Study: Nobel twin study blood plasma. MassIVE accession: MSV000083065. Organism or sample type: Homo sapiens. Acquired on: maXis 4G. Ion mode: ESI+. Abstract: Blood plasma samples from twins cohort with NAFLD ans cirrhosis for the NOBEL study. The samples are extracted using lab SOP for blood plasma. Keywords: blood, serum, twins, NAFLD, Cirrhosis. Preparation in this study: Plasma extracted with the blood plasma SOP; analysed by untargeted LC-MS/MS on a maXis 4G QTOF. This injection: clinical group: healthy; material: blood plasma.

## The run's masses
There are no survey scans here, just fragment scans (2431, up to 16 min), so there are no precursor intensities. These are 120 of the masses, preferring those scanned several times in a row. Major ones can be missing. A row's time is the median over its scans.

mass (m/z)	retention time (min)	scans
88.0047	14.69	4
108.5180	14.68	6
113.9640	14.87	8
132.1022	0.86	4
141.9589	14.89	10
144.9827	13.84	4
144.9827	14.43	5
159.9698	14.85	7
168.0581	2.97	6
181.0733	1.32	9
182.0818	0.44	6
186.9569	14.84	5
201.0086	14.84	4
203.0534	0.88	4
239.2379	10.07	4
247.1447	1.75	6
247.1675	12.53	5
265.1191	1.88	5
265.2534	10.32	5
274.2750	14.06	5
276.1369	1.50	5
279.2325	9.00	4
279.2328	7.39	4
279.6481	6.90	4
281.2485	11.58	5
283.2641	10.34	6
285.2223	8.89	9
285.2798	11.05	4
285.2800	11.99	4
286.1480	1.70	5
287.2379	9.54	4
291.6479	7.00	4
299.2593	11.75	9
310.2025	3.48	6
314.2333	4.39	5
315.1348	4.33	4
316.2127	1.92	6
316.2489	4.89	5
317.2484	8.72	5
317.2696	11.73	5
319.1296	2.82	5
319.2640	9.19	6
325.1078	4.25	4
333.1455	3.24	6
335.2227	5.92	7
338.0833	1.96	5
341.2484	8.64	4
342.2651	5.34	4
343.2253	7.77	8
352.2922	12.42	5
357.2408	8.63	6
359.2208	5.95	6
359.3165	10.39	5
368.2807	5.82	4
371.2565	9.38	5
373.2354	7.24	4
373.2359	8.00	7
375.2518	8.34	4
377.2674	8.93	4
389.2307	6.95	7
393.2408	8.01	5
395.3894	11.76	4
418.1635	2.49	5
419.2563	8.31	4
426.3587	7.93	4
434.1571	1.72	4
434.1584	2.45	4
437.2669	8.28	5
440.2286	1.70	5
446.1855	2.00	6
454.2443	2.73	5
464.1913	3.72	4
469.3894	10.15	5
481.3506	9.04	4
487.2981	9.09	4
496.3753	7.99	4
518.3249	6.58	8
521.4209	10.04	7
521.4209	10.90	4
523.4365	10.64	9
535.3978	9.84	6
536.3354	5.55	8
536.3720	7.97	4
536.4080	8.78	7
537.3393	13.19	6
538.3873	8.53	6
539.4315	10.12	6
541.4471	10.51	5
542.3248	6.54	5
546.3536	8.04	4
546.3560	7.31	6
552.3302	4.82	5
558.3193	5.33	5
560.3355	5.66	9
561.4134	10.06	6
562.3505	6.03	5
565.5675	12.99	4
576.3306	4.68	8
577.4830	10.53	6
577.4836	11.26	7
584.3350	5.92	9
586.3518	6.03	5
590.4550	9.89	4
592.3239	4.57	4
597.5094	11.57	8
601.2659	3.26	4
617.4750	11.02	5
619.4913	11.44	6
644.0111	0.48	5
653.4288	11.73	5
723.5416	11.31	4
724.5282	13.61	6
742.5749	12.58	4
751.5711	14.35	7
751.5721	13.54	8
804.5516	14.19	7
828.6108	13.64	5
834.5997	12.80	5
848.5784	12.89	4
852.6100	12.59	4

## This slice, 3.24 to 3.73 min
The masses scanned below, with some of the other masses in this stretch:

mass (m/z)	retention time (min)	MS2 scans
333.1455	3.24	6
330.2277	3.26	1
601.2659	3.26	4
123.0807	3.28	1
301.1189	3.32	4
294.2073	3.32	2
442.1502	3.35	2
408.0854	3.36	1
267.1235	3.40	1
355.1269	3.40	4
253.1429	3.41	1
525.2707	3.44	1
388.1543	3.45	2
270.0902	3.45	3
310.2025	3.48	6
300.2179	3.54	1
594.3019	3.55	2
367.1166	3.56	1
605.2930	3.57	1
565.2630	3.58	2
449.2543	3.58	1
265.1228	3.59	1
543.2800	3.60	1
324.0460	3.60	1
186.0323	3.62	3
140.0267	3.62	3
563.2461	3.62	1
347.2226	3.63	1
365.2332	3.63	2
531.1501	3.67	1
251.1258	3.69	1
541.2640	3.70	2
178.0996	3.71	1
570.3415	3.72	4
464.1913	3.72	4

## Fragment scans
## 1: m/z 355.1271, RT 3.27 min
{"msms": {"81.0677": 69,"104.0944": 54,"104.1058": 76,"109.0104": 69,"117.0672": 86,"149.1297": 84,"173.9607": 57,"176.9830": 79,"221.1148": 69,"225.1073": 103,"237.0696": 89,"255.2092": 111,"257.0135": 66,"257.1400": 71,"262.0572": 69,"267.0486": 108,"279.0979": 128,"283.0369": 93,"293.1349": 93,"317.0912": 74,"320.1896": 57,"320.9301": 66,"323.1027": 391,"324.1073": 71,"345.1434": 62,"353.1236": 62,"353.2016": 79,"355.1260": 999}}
Ion formula probably C17H20N2NaO5+. This scan alone may not settle the call.

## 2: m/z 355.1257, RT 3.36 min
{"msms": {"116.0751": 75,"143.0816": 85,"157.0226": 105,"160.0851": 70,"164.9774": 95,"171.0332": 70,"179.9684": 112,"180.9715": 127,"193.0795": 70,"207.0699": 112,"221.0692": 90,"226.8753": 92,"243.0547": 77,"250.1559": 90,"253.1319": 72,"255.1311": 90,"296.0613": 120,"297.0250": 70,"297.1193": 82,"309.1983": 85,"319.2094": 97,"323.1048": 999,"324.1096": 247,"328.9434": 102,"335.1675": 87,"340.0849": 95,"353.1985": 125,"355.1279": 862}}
Ion formula probably C17H20N2NaO5+. This scan alone may not settle the call. Some main peaks are unassigned, so the spectrum may be mixed.

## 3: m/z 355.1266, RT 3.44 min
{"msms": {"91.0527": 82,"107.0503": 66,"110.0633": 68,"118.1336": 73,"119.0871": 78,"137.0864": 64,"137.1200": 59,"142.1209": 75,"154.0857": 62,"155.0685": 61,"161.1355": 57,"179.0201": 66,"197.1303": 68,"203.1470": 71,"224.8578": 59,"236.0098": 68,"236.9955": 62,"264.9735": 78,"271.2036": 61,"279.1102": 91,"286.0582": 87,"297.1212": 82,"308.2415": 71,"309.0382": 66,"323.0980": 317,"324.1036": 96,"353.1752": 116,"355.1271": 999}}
Ion formula probably C17H20N2NaO5+. This scan alone may not settle the call.

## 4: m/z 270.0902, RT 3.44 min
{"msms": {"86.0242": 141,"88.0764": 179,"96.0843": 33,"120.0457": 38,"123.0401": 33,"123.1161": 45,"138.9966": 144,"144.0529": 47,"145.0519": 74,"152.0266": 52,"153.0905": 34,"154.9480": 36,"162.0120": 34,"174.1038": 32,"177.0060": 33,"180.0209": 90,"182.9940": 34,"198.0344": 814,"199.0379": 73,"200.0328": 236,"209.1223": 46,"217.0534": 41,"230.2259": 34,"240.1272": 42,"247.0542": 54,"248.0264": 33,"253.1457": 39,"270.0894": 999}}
Low-mass fragments fit 88.0764 C4H10NO+, 86.0242 C3H4NO2+. No confident formula. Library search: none.

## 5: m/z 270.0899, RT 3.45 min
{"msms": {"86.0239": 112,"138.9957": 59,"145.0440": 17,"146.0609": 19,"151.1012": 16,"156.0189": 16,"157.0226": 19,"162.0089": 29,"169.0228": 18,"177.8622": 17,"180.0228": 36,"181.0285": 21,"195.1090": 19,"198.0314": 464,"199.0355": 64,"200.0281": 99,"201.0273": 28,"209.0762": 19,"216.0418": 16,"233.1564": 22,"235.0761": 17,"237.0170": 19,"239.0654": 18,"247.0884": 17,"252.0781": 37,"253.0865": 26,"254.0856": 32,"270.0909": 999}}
Candidate ion formulas, none certain: C12H17NO4P+, score 0.75; C13H17ClNO3+, score 0.18. Top candidate: [M+H]+ of C12H16NO4P. If C12H17NO4P+: peaks explained: 252.0781 C12H15NO3P+, 198.0314 C8H9NO3P+, 146.0609 C9H8NO+. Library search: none.

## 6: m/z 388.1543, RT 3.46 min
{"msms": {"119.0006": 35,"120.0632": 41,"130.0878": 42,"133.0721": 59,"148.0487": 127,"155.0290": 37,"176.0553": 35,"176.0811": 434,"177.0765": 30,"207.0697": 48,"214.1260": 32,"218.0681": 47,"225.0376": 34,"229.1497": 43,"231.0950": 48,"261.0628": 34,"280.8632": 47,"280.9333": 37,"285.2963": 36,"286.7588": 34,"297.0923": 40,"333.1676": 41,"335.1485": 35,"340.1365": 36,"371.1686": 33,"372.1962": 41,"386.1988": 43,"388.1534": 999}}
Likely formula C19H22ClN5O2 ([M+H]+, ion C19H23ClN5O2+).

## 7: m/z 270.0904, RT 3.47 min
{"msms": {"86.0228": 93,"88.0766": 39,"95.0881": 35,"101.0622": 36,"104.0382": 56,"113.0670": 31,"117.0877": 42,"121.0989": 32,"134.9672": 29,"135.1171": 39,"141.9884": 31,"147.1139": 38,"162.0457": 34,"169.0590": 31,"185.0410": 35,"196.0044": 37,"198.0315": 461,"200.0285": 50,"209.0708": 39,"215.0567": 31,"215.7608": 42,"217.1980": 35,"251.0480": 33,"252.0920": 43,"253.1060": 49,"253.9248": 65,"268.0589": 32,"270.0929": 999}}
Low-mass fragments fit 135.1171 C10H15+, 88.0766 C4H10NO+. No confident formula. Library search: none.

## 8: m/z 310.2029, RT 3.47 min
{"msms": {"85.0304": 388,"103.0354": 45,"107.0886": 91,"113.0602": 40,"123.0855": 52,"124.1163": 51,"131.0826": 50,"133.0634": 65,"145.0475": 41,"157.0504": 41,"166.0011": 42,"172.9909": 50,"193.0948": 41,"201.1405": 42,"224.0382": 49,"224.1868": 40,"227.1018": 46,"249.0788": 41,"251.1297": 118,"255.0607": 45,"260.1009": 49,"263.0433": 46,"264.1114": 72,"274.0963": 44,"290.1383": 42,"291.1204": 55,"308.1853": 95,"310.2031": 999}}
Mass differences fit C3H9N to 251.1297. Ion formula C17H28NO4+; adduct and structure open. This scan alone may not settle the call.

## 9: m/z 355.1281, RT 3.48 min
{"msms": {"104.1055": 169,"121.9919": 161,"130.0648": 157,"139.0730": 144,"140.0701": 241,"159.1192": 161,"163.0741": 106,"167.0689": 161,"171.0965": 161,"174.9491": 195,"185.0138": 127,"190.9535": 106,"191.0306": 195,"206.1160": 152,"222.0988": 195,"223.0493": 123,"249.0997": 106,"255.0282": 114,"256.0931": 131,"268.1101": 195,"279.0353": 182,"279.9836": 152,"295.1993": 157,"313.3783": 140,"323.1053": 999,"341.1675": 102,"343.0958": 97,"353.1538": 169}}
Ion formula probably C17H20N2NaO5+. This scan alone may not settle the call.

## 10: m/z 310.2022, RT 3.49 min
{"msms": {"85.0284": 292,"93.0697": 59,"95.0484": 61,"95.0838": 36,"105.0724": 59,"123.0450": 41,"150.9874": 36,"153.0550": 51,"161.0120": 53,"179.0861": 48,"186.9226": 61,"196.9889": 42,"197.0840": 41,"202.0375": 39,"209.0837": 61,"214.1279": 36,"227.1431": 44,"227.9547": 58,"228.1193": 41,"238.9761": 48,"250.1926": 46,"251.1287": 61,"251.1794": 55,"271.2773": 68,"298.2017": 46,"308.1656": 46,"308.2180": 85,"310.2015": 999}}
Mass differences fit C3H9N to 251.1287. Assigned ions: 251.1287 C14H19O4+, 85.0284 C4H5O2+. Ion formula probably C17H28NO4+.

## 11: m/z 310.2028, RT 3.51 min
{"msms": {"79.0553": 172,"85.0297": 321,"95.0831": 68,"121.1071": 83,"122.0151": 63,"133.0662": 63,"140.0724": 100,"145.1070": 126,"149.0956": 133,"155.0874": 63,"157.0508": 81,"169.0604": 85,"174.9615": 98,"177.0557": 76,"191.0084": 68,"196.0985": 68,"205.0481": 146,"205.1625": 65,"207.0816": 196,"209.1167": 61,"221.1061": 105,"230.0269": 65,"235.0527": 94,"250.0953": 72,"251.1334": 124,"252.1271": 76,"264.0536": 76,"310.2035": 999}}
Ion formula C17H28NO4+; adduct and structure open. This scan alone may not settle the call.

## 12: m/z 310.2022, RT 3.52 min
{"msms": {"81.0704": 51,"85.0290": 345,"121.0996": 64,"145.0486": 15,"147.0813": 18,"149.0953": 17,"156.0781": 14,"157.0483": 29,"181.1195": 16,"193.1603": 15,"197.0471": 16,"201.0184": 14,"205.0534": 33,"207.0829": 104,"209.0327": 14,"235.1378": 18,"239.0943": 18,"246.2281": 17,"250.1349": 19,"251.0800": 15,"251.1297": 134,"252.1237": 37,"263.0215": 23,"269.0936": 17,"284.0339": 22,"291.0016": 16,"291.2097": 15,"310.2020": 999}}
Mass differences fit C3H9N to 251.1297. Likely formula C17H27NO4 ([M+H]+, ion C17H28NO4+). Confidence 0.81. Class: Fatty Acyls.

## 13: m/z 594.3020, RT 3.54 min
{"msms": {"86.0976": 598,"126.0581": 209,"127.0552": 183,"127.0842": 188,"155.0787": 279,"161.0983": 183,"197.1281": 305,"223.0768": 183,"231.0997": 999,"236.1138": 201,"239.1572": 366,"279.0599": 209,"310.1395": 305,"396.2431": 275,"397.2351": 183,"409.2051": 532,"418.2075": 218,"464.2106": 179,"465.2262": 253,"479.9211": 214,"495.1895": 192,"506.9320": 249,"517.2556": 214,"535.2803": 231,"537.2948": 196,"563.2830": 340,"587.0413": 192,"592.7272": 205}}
Low-mass fragments fit 127.0552 C10H7+, 86.0976 C5H12N+. Possible markers: 86.0976 (leucine or isoleucine immonium). No confident formula. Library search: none.

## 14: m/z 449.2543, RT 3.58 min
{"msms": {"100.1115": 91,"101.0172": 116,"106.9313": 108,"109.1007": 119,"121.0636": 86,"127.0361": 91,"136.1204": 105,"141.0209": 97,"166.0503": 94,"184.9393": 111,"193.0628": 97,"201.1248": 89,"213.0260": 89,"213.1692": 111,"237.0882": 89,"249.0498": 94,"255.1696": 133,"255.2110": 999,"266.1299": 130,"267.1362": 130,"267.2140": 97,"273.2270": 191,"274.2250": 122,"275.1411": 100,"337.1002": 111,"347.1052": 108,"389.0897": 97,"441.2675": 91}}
Low-mass fragments fit 109.1007 C8H13+, 100.1115 C6H14N+. No confident formula. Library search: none.

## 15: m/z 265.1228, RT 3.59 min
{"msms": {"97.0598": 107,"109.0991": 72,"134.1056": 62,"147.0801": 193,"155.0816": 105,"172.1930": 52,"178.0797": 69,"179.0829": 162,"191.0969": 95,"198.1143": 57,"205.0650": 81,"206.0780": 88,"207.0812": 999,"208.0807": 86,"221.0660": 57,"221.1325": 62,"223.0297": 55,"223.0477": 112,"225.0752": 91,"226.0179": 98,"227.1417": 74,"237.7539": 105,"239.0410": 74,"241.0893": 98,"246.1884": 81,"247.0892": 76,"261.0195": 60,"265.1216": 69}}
Assigned ions: 221.1325 C17H17+, 207.0812 C15H11O+, 205.0650 C15H9O+, 147.0801 C10H11O+. Ion formula probably C18H17O2+. Confidence 0.80.

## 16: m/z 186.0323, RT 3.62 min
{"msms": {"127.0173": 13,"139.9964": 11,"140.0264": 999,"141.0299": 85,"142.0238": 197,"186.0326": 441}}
Mass differences fit CH2O2 to 140.0264. [M+H]+ of C8H8ClNO2; a weak lead is 2-(4-chloroanilino)acetic acid, O=C(O)CNc1ccc(Cl)cc1 or something close to it. Confidence 0.51. Class: Carboxylic acids and derivatives.
Ranked candidates for C8H8ClNO2 [M+H]+:
  40% 2-(4-chloroanilino)acetic acid, O=C(O)CNc1ccc(Cl)cc1
  60% other

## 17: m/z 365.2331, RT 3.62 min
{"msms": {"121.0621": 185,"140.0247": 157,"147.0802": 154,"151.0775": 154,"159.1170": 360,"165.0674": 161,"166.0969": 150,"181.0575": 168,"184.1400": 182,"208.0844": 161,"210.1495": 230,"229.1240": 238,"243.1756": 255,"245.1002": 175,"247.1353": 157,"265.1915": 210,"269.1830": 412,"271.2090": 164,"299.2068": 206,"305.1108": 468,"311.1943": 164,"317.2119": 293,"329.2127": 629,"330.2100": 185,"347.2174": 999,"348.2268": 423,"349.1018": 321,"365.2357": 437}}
Mass differences fit 2 H2O to 329.2127. Ion formula C21H33O5+; adduct and structure open. Some main peaks are unassigned, so the spectrum may be mixed.

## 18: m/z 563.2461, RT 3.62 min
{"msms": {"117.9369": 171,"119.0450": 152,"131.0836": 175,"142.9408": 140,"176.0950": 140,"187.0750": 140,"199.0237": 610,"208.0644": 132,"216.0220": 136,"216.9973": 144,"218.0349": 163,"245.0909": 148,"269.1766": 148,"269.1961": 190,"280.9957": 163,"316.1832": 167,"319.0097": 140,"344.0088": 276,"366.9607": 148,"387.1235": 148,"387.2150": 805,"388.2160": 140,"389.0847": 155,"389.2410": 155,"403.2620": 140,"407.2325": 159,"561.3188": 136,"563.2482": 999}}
Mass differences fit C6H8O6 to 387.2150. Ion formula probably C27H40NaO11+. This scan alone may not settle the call.

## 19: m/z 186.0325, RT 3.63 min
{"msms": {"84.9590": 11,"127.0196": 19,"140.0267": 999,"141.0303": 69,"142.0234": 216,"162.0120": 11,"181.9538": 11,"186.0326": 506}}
Mass differences fit CH2O2 to 140.0267. [M+H]+ of C8H8ClNO2; a weak lead is 2-(4-chloroanilino)acetic acid, O=C(O)CNc1ccc(Cl)cc1 or something close to it. Confidence 0.51. Class: Carboxylic acids and derivatives.
Ranked candidates for C8H8ClNO2 [M+H]+:
  40% 2-(4-chloroanilino)acetic acid, O=C(O)CNc1ccc(Cl)cc1
  60% other

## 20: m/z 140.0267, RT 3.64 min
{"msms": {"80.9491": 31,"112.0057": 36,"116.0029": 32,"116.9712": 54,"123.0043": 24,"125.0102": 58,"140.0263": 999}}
Ion formula C7H7ClN+; adduct and structure open. May be an in-source fragment.

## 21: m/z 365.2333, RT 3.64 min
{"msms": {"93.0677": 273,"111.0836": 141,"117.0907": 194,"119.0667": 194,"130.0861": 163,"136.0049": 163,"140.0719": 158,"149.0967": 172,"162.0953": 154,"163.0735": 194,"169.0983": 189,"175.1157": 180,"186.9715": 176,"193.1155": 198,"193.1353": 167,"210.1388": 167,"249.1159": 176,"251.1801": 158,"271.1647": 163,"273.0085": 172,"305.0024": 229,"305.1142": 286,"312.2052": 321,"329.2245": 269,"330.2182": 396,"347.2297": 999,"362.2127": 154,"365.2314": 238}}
Low-mass fragments fit 149.0967 C10H13O+, 140.0719 C7H10NO2+. No confident formula. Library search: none.

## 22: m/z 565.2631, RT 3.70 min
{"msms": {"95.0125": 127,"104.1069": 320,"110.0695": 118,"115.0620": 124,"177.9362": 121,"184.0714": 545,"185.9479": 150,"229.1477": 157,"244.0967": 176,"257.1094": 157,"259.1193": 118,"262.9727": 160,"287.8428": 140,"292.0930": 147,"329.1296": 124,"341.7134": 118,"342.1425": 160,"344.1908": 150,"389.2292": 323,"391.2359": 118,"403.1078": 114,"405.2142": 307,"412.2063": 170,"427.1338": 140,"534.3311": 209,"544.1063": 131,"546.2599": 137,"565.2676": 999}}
Mass differences fit C6H8O6 to 389.2292. Low-mass fragments fit 104.1069 C5H14NO+, 95.0125 C5H3O2+. Possible markers: 104.1069 (choline). No confident formula. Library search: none.

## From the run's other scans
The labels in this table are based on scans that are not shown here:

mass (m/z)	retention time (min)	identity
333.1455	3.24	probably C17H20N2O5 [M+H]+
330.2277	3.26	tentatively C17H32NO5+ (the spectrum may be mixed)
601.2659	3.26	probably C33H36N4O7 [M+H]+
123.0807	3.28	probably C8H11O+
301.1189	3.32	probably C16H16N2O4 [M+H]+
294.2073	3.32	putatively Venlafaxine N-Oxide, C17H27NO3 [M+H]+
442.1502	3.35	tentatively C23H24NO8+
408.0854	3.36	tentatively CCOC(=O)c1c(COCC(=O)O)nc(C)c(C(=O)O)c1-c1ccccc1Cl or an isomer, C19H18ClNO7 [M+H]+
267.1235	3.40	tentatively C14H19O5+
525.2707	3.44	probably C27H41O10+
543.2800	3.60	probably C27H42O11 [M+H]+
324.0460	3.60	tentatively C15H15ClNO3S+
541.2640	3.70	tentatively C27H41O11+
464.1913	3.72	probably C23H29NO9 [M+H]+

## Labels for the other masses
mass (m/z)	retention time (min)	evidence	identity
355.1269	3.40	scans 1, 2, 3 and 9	tentatively C17H20N2NaO5+
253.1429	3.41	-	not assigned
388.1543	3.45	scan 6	probably C19H22ClN5O2 [M+H]+
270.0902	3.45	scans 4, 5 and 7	not assigned
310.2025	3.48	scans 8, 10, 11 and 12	probably C17H27NO4 [M+H]+
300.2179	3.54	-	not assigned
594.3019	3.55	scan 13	not assigned
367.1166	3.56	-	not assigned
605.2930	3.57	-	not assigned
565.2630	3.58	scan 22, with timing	probably [M+Na]+ of the molecule that gives 543.2800 (C27H42O11)
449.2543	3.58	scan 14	not assigned
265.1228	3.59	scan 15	tentatively C18H17O2+
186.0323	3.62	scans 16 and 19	tentatively 2-(4-chloroanilino)acetic acid or an isomer, C8H8ClNO2 [M+H]+, often an added standard
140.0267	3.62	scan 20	probably C7H7ClN+
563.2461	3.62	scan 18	tentatively C27H40NaO11+
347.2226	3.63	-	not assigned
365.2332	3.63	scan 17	probably C21H33O5+ (the spectrum may be mixed)
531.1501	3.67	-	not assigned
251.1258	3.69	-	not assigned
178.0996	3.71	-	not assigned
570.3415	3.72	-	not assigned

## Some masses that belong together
- At 3.60 min, 2 masses probably come from one molecule, C27H42O11: 543.2800 [M+H]+ and 565.2630 [M+Na]+.